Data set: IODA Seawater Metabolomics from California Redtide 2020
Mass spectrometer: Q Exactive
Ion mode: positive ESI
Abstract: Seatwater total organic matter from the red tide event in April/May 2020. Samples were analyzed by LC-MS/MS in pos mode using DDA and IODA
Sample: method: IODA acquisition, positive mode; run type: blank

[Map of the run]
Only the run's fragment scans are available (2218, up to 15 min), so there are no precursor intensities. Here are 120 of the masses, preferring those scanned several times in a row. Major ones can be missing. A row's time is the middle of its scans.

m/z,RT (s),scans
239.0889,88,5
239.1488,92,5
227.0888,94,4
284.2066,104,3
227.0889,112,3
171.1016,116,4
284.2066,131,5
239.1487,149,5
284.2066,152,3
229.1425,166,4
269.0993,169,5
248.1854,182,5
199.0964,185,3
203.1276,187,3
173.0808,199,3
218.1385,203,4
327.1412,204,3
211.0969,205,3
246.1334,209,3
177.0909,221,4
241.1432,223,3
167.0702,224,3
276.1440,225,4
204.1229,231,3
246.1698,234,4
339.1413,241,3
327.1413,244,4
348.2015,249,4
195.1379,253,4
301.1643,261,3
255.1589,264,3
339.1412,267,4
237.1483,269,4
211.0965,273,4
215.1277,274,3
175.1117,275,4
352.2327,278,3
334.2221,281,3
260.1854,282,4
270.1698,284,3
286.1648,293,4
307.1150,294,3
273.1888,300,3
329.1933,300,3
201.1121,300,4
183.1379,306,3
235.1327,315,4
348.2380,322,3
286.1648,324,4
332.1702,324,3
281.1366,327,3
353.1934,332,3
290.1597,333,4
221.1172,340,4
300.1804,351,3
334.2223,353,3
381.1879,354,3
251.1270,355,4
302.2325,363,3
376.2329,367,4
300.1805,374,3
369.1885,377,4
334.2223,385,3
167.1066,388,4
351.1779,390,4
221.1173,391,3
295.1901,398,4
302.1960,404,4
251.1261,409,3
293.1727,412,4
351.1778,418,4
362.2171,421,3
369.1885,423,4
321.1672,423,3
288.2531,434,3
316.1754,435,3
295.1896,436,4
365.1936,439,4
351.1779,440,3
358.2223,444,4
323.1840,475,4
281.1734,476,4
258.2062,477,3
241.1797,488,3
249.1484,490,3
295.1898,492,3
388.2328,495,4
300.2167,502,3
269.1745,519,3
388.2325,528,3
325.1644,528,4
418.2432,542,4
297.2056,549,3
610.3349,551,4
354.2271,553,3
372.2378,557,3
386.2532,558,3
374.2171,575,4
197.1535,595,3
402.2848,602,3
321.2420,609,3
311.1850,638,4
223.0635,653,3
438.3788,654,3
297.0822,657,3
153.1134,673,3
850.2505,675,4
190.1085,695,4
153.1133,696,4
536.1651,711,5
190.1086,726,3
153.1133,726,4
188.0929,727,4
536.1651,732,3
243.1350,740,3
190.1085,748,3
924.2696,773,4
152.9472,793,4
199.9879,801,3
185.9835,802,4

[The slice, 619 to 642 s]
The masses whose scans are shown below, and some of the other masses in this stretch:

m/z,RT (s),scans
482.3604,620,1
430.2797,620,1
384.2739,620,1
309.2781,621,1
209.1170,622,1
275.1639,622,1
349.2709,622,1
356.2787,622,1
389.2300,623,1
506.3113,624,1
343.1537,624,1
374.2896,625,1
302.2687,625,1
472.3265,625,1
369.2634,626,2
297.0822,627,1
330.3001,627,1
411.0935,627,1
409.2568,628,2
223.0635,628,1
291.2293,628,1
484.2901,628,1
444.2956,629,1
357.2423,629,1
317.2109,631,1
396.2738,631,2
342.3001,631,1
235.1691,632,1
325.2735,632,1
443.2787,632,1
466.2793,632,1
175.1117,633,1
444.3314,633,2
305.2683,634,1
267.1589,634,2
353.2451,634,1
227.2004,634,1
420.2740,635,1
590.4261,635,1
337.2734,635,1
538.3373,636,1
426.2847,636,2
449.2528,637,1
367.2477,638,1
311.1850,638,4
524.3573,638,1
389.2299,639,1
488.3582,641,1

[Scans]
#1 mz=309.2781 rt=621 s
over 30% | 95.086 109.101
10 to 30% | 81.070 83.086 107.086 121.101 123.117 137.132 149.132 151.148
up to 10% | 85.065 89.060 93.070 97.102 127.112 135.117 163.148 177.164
Ion C20H37O2+, likely [M+H]+ of C20H36O2; structure open. (p = 0.96).
Peak assignments:
81.070: C6H9+
83.086: C6H11+
85.065: C5H9O+
93.070: C7H9+
95.086: C7H11+
97.102: C7H13+
107.086: C8H11+
109.101: C8H13+
123.117: C9H15+
135.117: C10H15+
137.132: C10H17+
149.132: C11H17+
151.148: C11H19+
163.148: C12H19+
177.164: C13H21+

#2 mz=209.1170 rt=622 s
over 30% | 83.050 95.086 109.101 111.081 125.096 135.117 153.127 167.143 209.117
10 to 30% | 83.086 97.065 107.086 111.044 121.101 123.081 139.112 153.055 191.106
Composition C12H17O3+; not identified further. (p = 0.99).
Peak assignments:
83.050: C5H7O+
83.086: C6H11+
95.086: C7H11+
97.065: C6H9O+
107.086: C8H11+
109.101: C8H13+
111.044: C6H7O2+ loss of C6H10O
111.081: C7H11O+ loss of C5H6O2
125.096: C8H13O+ loss of C4H4O2
135.117: C10H15+ loss of C2H2O3
139.112: C9H15O+ loss of C3H2O2
153.055: C8H9O3+ loss of C4H8
153.127: C10H17O+ loss of C2O2
191.106: C12H15O2+ loss of H2O
209.117: C12H17O3+ precursor

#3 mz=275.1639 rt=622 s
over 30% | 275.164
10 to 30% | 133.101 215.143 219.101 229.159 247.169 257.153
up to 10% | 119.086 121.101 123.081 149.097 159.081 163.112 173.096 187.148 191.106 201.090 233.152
Composition C17H23O3+; not identified further. (p = 1.00).
Peak assignments:
119.086: C9H11+
133.101: C10H13+
149.097: C10H13O+
159.081: C11H11O+
163.112: C11H15O+
173.096: C12H13O+
187.148: C14H19+ loss of C3H4O3
191.106: C12H15O2+ loss of C5H8O
215.143: C15H19O+ loss of C2H4O2
219.101: C13H15O3+ loss of C4H8
229.159: C16H21O+ loss of CH2O2
247.169: C16H23O2+ loss of CO
257.153: C17H21O2+ loss of H2O
275.164: C17H23O3+ precursor

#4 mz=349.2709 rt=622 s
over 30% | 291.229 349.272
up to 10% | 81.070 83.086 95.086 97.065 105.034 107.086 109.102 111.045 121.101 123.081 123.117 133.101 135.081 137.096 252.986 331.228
Ion C20H38NaO3+, likely [M+Na]+ of C20H38O3; structure open. (p = 0.83).
Peak assignments:
81.070: C6H9+
95.086: C7H11+
107.086: C8H11+
109.102: C8H13+
291.229: C17H32NaO2+ loss of C3H6O
349.272: C20H38NaO3+ precursor

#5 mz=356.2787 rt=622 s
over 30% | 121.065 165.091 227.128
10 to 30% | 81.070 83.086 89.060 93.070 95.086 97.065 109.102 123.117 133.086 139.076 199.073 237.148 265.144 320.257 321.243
Ion C20H38NO4+, likely [M+NH4]+ of C20H34O4; structure open. (p = 0.73).
Peak assignments:
81.070: C6H9+
83.086: C6H11+
93.070: C7H9+
95.086: C7H11+
97.065: C6H9O+
109.102: C8H13+
121.065: C8H9O+
123.117: C9H15+
165.091: C10H13O2+
227.128: C12H19O4+
321.243: C20H33O3+ loss of H2O + NH3

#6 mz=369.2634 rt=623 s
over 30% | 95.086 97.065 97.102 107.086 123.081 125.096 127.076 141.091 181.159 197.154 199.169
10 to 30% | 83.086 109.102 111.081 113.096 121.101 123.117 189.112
Ion C21H37O5+, likely [M+H]+ of C21H36O5; structure open. (p = 0.84).
Peak assignments:
83.086: C6H11+
95.086: C7H11+
97.065: C6H9O+
97.102: C7H13+
107.086: C8H11+
109.102: C8H13+
111.081: C7H11O+
113.096: C7H13O+
123.117: C9H15+
125.096: C8H13O+
127.076: C7H11O2+
141.091: C8H13O2+
181.159: C12H21O+
189.112: C9H17O4+
197.154: C12H21O2+
199.169: C12H23O2+

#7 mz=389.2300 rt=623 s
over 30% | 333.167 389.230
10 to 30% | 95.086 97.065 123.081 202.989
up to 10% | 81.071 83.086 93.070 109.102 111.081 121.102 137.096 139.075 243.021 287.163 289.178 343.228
Ion C21H34NaO5+, likely [M+Na]+ of C21H34O5; structure open. (p = 0.75).
Peak assignments:
81.071: C6H9+
83.086: C6H11+
93.070: C7H9+
95.086: C7H11+
97.065: C6H9O+
109.102: C8H13+
111.081: C7H11O+
287.163: C16H24NaO3+
289.178: C16H26NaO3+
333.167: C17H26NaO5+ loss of C4H8
389.230: C21H34NaO5+ precursor

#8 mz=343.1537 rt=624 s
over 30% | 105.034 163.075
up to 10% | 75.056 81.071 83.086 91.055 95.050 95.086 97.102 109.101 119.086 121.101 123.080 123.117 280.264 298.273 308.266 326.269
Tentatively Di(propylene glycol) dibenzoate, CC(COCC(C)OC(=O)c1ccccc1)OC(=O)c1ccccc1 (C20H22O5, [M+H]+). (p = 0.67). Class: Benzene and substituted derivatives.
Chance of each structure for C20H22O5 [M+H]+:
Di(propylene glycol) dibenzoate, CC(COCC(C)OC(=O)c1ccccc1)OC(=O)c1ccccc1 (0.67)
2-(2-benzoyloxypropoxy)propyl benzoate, CC(COC(=O)c1ccccc1)OCC(C)OC(=O)c1ccccc1 (0.09)
3-(3-benzoyloxypropoxy)propyl benzoate, O=C(OCCCOCCCOC(=O)c1ccccc1)c1ccccc1 (0.08)
2-(1-benzoyloxypropan-2-yloxy)propyl benzoate, CC(COC(=O)c1ccccc1)OC(C)COC(=O)c1ccccc1 (0.08)
not listed (0.08)
Peak assignments:
105.034: C7H5O+
163.075: C10H11O2+

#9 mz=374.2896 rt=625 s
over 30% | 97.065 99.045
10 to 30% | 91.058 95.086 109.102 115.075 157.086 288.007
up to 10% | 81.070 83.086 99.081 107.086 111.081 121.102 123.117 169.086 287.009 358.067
Ion C20H40NO5+, likely [M+NH4]+ of C20H36O5; structure open. (p = 0.71).
Chance of each structure for C20H36O5 [M+NH4]+:
CCC1OC(=O)C(C)C(O)C(C)C(O)C(C)CCC(=O)C(C)CC1C (0.15)
CCC1OC(=O)C(C)C(O)C(C)C(O)C(C)CC(C)C(=O)CCC1C (0.11)
CCC1OC(=O)C(C)C(O)C(C)CC(C)CCC(=O)C(C)C(O)C1C (0.08)
CCC1OC(=O)C(C)C(O)C(C)CC(C)CC(C)C(=O)CC(O)C1C (0.07)
not listed (0.59)
Peak assignments:
81.070: C6H9+
83.086: C6H11+
95.086: C7H11+
97.065: C6H9O+
99.045: C5H7O2+
99.081: C6H11O+
107.086: C8H11+
109.102: C8H13+
111.081: C7H11O+
115.075: C6H11O2+
123.117: C9H15+
157.086: C8H13O3+
169.086: C9H13O3+

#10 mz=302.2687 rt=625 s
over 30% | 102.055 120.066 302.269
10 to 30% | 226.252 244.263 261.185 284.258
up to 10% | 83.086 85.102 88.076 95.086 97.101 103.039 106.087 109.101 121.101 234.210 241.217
Ion C17H36NO3+, likely [M+H]+ of C17H35NO3; structure open. (p = 0.84).
Peak assignments:
85.102: C6H13+
88.076: C4H10NO+
102.055: C4H8NO2+
103.039: C4H7O3+
106.087: C4H12NO2+
120.066: C4H10NO3+
241.217: C15H29O2+ loss of C2H7NO
244.263: C15H34NO+ loss of C2H2O2
284.258: C17H34NO2+ loss of H2O
302.269: C17H36NO3+ precursor

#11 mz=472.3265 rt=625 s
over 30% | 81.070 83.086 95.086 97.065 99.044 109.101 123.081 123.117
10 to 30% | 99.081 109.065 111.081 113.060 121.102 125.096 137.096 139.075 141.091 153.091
Ion C25H46NO7+, likely [M+NH4]+ of C25H42O7; structure open. (p = 0.94).
Peak assignments:
81.070: C6H9+
83.086: C6H11+
95.086: C7H11+
97.065: C6H9O+
99.044: C5H7O2+
99.081: C6H11O+
109.065: C7H9O+
109.101: C8H13+
111.081: C7H11O+
113.060: C6H9O2+
123.117: C9H15+
125.096: C8H13O+
141.091: C8H13O2+
153.091: C9H13O2+

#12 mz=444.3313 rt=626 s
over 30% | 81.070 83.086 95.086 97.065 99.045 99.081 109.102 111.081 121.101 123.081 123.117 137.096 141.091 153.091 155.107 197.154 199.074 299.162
Ion C24H46NO6+, likely [M+NH4]+ of C24H42O6; structure open. (p = 0.90).
Peak assignments:
81.070: C6H9+
83.086: C6H11+
95.086: C7H11+
97.065: C6H9O+
99.045: C5H7O2+
99.081: C6H11O+
109.102: C8H13+
111.081: C7H11O+
123.117: C9H15+
141.091: C8H13O2+
153.091: C9H13O2+
155.107: C9H15O2+
197.154: C12H21O2+

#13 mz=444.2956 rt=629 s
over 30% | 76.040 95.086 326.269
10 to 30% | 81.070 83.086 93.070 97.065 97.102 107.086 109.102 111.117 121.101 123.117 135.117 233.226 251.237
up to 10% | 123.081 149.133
Ion C23H42NO7+, likely [M+H]+ of C23H41NO7; structure open. (p = 0.97). Class: Carboxylic acids and derivatives.
Peak assignments:
76.040: C2H6NO2+
81.070: C6H9+
83.086: C6H11+
93.070: C7H9+
95.086: C7H11+
97.065: C6H9O+
97.102: C7H13+
107.086: C8H11+
109.102: C8H13+
111.117: C8H15+
123.117: C9H15+
135.117: C10H15+
149.133: C11H17+
233.226: C17H29+
251.237: C17H31O+
326.269: C19H36NO3+

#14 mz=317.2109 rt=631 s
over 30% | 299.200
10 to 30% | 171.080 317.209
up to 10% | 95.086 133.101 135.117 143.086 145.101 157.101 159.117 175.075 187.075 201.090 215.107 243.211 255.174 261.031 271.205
Composition C20H29O3+; not identified further. (p = 1.00).
Chance of each structure for C20H28O3 [M+H]+:
5,6-epoxyretinoate, CC(C=CC12OC1(C)CCCC2(C)C)=CC=CC(C)=CC(=O)O (0.28)
CC(C)=CCCC(C)C1CC(O)C(C)c2ccc(C(=O)O)cc21 (0.04)
CC(=CCCC(C)C1CCC(C)c2ccc(C(=O)O)cc21)CO (0.04)
CC(C)(O)c1ccc2c(c1)CCC1C(C)(C(=O)O)CCCC21C (0.03)
Hardwickic acid, CC1CCC2(C)C(C(=O)O)=CCCC2C1(C)CCc1ccoc1 (0.03)
not listed (0.58)
Peak assignments:
145.101: C11H13+
159.117: C12H15+
171.080: C12H11O+
243.211: C18H27+ loss of C2H2O3
299.200: C20H27O2+ loss of H2O
317.209: C20H29O3+ precursor

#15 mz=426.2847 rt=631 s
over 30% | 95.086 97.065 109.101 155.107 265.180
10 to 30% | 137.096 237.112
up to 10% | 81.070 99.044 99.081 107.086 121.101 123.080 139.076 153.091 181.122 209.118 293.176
Best ion formula, uncertain: C23H40NO6+. (p = 0.84).
Peak assignments:
81.070: C6H9+
95.086: C7H11+
97.065: C6H9O+
99.044: C5H7O2+
99.081: C6H11O+
107.086: C8H11+
109.101: C8H13+
153.091: C9H13O2+
155.107: C9H15O2+
181.122: C11H17O2+
209.118: C12H17O3+
237.112: C13H17O4+
265.180: C16H25O3+
293.176: C17H25O4+

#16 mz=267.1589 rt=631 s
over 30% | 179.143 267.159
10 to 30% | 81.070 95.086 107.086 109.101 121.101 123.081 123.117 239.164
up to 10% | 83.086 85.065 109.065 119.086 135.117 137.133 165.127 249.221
Composition C15H23O4+; not identified further. (p = 1.00).
Peak assignments:
81.070: C6H9+
83.086: C6H11+
85.065: C5H9O+
95.086: C7H11+
107.086: C8H11+
109.065: C7H9O+
109.101: C8H13+
119.086: C9H11+
123.117: C9H15+
135.117: C10H15+
137.133: C10H17+
165.127: C11H17O+
179.143: C12H19O+ loss of C3H4O3
239.164: C14H23O3+ loss of CO
267.159: C15H23O4+ precursor

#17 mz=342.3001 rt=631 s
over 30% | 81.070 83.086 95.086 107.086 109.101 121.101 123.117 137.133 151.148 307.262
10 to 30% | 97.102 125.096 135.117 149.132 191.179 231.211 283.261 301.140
Ion C20H40NO3+, likely [M+NH4]+ of C20H36O3; structure open. (p = 0.94).
Peak assignments:
81.070: C6H9+
83.086: C6H11+
95.086: C7H11+
97.102: C7H13+
107.086: C8H11+
109.101: C8H13+
123.117: C9H15+
125.096: C8H13O+
135.117: C10H15+
137.133: C10H17+
149.132: C11H17+
151.148: C11H19+
231.211: C17H27+

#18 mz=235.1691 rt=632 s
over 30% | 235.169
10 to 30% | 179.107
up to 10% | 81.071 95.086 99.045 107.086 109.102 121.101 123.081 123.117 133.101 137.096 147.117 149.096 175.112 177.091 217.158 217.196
Composition C15H23O2+; not identified further. (p = 1.00).
Peak assignments:
81.071: C6H9+
95.086: C7H11+
99.045: C5H7O2+
107.086: C8H11+
109.102: C8H13+
123.117: C9H15+
133.101: C10H13+
147.117: C11H15+ loss of C4H8O2
149.096: C10H13O+ loss of C5H10O
175.112: C12H15O+ loss of C3H8O
177.091: C11H13O2+ loss of C4H10
179.107: C11H15O2+ loss of C4H8
217.158: C15H21O+ loss of H2O
235.169: C15H23O2+ precursor

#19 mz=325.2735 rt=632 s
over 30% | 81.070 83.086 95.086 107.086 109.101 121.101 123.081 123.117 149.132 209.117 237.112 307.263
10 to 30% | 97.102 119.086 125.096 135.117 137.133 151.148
Comes out with scan 17, and together they fit one molecule, C20H36O3, as [M+NH4]+ there and [M+H]+ here. The ion is then C20H37O3+.
Peak assignments:
81.070: C6H9+
83.086: C6H11+
95.086: C7H11+
97.102: C7H13+
107.086: C8H11+
109.101: C8H13+
123.117: C9H15+
125.096: C8H13O+
135.117: C10H15+
137.133: C10H17+
149.132: C11H17+
151.148: C11H19+
307.263: C20H35O2+ loss of H2O

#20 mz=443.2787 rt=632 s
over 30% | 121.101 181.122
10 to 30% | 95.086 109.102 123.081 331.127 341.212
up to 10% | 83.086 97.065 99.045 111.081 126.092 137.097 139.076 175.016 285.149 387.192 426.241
Composition C27H39O5+; not identified further. (p = 0.97).
Peak assignments:
83.086: C6H11+
95.086: C7H11+
97.065: C6H9O+
99.045: C5H7O2+
109.102: C8H13+
111.081: C7H11O+
181.122: C11H17O2+
285.149: C18H21O3+
341.212: C22H29O3+

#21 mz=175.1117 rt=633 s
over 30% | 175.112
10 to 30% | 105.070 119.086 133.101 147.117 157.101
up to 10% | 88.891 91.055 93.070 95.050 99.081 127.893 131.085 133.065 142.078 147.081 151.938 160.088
Composition C12H15O+; not identified further. (p = 1.00).
Peak assignments:
91.055: C7H7+ loss of C5H8O
93.070: C7H9+ loss of C5H6O
95.050: C6H7O+ loss of C6H8
99.081: C6H11O+ loss of C6H4
105.070: C8H9+ loss of C4H6O
119.086: C9H11+ loss of C3H4O
131.085: C10H11+ loss of C2H4O
133.065: C9H9O+ loss of C3H6
133.101: C10H13+ loss of C2H2O
142.078: C11H10+•
147.081: C10H11O+ loss of C2H4
147.117: C11H15+ loss of CO
157.101: C12H13+ loss of H2O
160.088: C11H12O+•
175.112: C12H15O+ precursor

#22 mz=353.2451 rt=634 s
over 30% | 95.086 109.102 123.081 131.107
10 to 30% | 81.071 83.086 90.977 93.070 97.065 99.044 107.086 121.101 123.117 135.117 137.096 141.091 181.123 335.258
Low-mass fragments fit 141.091 C8H13O2+, 135.117 C10H15+, 123.117 C9H15+, 109.102 C8H13+, 107.086 C8H11+, 97.065 C6H9O+, 95.086 C7H11+, 93.070 C7H9+, 83.086 C6H11+, 81.071 C6H9+. Ranked ion formulas (unconfirmed): C17H38O5P+, score 0.13.

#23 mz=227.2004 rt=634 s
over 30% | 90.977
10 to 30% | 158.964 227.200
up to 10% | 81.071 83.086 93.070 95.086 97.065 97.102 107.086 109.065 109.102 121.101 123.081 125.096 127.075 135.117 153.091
Best ion formula, uncertain: C14H27O2+. Much of the strong signal is not assigned to this ion.

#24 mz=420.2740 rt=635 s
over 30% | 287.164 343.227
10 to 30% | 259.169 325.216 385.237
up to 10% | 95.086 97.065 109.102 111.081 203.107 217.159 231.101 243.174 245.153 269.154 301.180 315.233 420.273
Composition C24H38NO5+; not identified further. (p = 1.00).
Peak assignments:
231.101: C14H15O3+
245.153: C16H21O2+
259.169: C17H23O2+
287.164: C18H23O3+
301.180: C19H25O3+
315.233: C21H31O2+
325.216: C22H29O2+
343.227: C22H31O3+ loss of C2H7NO2
385.237: C24H33O4+ loss of H2O + NH3
420.273: C24H38NO5+ precursor

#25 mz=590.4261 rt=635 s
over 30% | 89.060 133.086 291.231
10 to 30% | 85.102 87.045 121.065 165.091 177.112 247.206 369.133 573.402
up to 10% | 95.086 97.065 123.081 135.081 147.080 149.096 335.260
Composition C31H60NO9+; not identified further. (p = 1.00).
Peak assignments:
85.102: C6H13+
87.045: C4H7O2+
95.086: C7H11+
97.065: C6H9O+
121.065: C8H9O+
135.081: C9H11O+
147.080: C10H11O+
149.096: C10H13O+
165.091: C10H13O2+
247.206: C17H27O+
291.231: C19H31O2+
573.402: C31H57O9+ loss of NH3

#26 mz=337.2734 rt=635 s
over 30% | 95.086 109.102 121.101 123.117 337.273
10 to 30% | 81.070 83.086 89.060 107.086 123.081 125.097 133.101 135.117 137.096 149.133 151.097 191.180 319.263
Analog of FA 20:2; mass difference +27.9949, +CO. That gives C21H36O3 ([M+H]+). Treat the relationship as a lead only.
Peak assignments:
81.070: C6H9+
83.086: C6H11+
95.086: C7H11+
107.086: C8H11+
109.102: C8H13+
123.117: C9H15+
125.097: C8H13O+
133.101: C10H13+
135.117: C10H15+
149.133: C11H17+
191.180: C14H23+
319.263: C21H35O2+ loss of H2O
337.273: C21H37O3+ precursor

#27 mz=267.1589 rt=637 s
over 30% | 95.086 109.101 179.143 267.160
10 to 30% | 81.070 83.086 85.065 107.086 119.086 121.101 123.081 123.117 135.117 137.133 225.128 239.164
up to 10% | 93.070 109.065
Composition C15H23O4+; not identified further. (p = 1.00).
Peak assignments:
81.070: C6H9+
83.086: C6H11+
85.065: C5H9O+
93.070: C7H9+
95.086: C7H11+
107.086: C8H11+
109.065: C7H9O+
109.101: C8H13+
119.086: C9H11+
123.117: C9H15+
135.117: C10H15+
137.133: C10H17+
179.143: C12H19O+ loss of C3H4O3
267.160: C15H23O4+ precursor

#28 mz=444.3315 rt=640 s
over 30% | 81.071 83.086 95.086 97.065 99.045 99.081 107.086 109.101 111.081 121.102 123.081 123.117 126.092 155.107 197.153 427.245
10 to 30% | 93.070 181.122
Composition C24H46NO6+; not identified further. (p = 0.94).
Peak assignments:
81.071: C6H9+
83.086: C6H11+
93.070: C7H9+
95.086: C7H11+
97.065: C6H9O+
99.045: C5H7O2+
99.081: C6H11O+
107.086: C8H11+
109.101: C8H13+
111.081: C7H11O+
123.117: C9H15+
155.107: C9H15O2+
181.122: C11H17O2+
197.153: C12H21O2+

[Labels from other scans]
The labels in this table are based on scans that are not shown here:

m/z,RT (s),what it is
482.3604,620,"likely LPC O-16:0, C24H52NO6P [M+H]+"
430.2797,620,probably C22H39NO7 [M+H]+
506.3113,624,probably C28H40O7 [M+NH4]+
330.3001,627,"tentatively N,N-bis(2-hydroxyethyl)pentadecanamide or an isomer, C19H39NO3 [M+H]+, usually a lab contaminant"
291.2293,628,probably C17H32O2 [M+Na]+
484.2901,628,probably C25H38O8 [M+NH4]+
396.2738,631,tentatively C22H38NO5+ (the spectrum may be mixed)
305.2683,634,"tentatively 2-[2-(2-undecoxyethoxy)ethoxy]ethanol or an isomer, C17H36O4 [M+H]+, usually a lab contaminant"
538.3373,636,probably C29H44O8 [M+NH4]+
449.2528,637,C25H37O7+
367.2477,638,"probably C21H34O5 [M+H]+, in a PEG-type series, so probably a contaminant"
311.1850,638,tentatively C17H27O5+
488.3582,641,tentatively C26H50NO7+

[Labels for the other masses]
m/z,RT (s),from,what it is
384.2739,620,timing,probably [M+NH4]+ of the molecule that gives 389.2300 (C21H34O5)
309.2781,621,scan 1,probably C20H36O2 [M+H]+
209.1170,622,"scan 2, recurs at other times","C12H17O3+ (perhaps background, or a peak's tail)"
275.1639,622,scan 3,C17H23O3+
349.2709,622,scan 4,probably C20H38O3 [M+Na]+
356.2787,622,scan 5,probably C20H34O4 [M+NH4]+
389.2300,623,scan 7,probably C21H34O5 [M+Na]+
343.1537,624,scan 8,"tentatively Di(propylene glycol) dibenzoate, C20H22O5 [M+H]+, usually a lab contaminant"
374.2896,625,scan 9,probably C20H36O5 [M+NH4]+
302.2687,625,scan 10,probably C17H35NO3 [M+H]+
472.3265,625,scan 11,probably C25H42O7 [M+NH4]+
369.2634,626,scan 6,probably C21H36O5 [M+H]+
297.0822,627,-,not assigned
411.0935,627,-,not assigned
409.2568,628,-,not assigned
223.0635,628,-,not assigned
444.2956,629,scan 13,probably C23H41NO7 [M+H]+
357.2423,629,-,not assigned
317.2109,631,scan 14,C20H29O3+
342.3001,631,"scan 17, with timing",probably [M+NH4]+ of the molecule that gives 325.2735 (C20H36O3)
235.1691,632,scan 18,C15H23O2+
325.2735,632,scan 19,probably C20H36O3 [M+H]+
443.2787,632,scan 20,C27H39O5+
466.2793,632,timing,probably [M+Na]+ of the molecule that gives 444.2956 (C23H41NO7)
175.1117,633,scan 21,C12H15O+
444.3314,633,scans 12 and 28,probably C24H42O6 [M+NH4]+
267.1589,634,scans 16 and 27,C15H23O4+
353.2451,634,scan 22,not assigned
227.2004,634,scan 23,tentatively C14H27O2+ (the spectrum may be mixed)
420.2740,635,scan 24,C24H38NO5+
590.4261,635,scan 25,C31H60NO9+
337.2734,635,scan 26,probably C21H36O3 [M+H]+
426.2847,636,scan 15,tentatively C23H40NO6+
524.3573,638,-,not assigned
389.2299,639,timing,"probably [M+Na]+ of the molecule that gives 367.2477 (C21H34O5), in a PEG-type series, so probably a contaminant"

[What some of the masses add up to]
- At 623 s, 2 masses probably come from one molecule, C21H34O5: 389.2300 [M+Na]+ and 384.2739 [M+NH4]+.
- At 629 s, 2 masses probably come from one molecule, C23H41NO7: 444.2956 [M+H]+ and 466.2793 [M+Na]+.
- At 632 s, 2 masses probably come from one molecule, C20H36O3: 325.2735 [M+H]+ and 342.3001 [M+NH4]+.
- At 638 s, 2 masses probably come from one molecule, C21H34O5, in a PEG-type series, so probably a contaminant: 367.2477 [M+H]+ and 389.2299 [M+Na]+.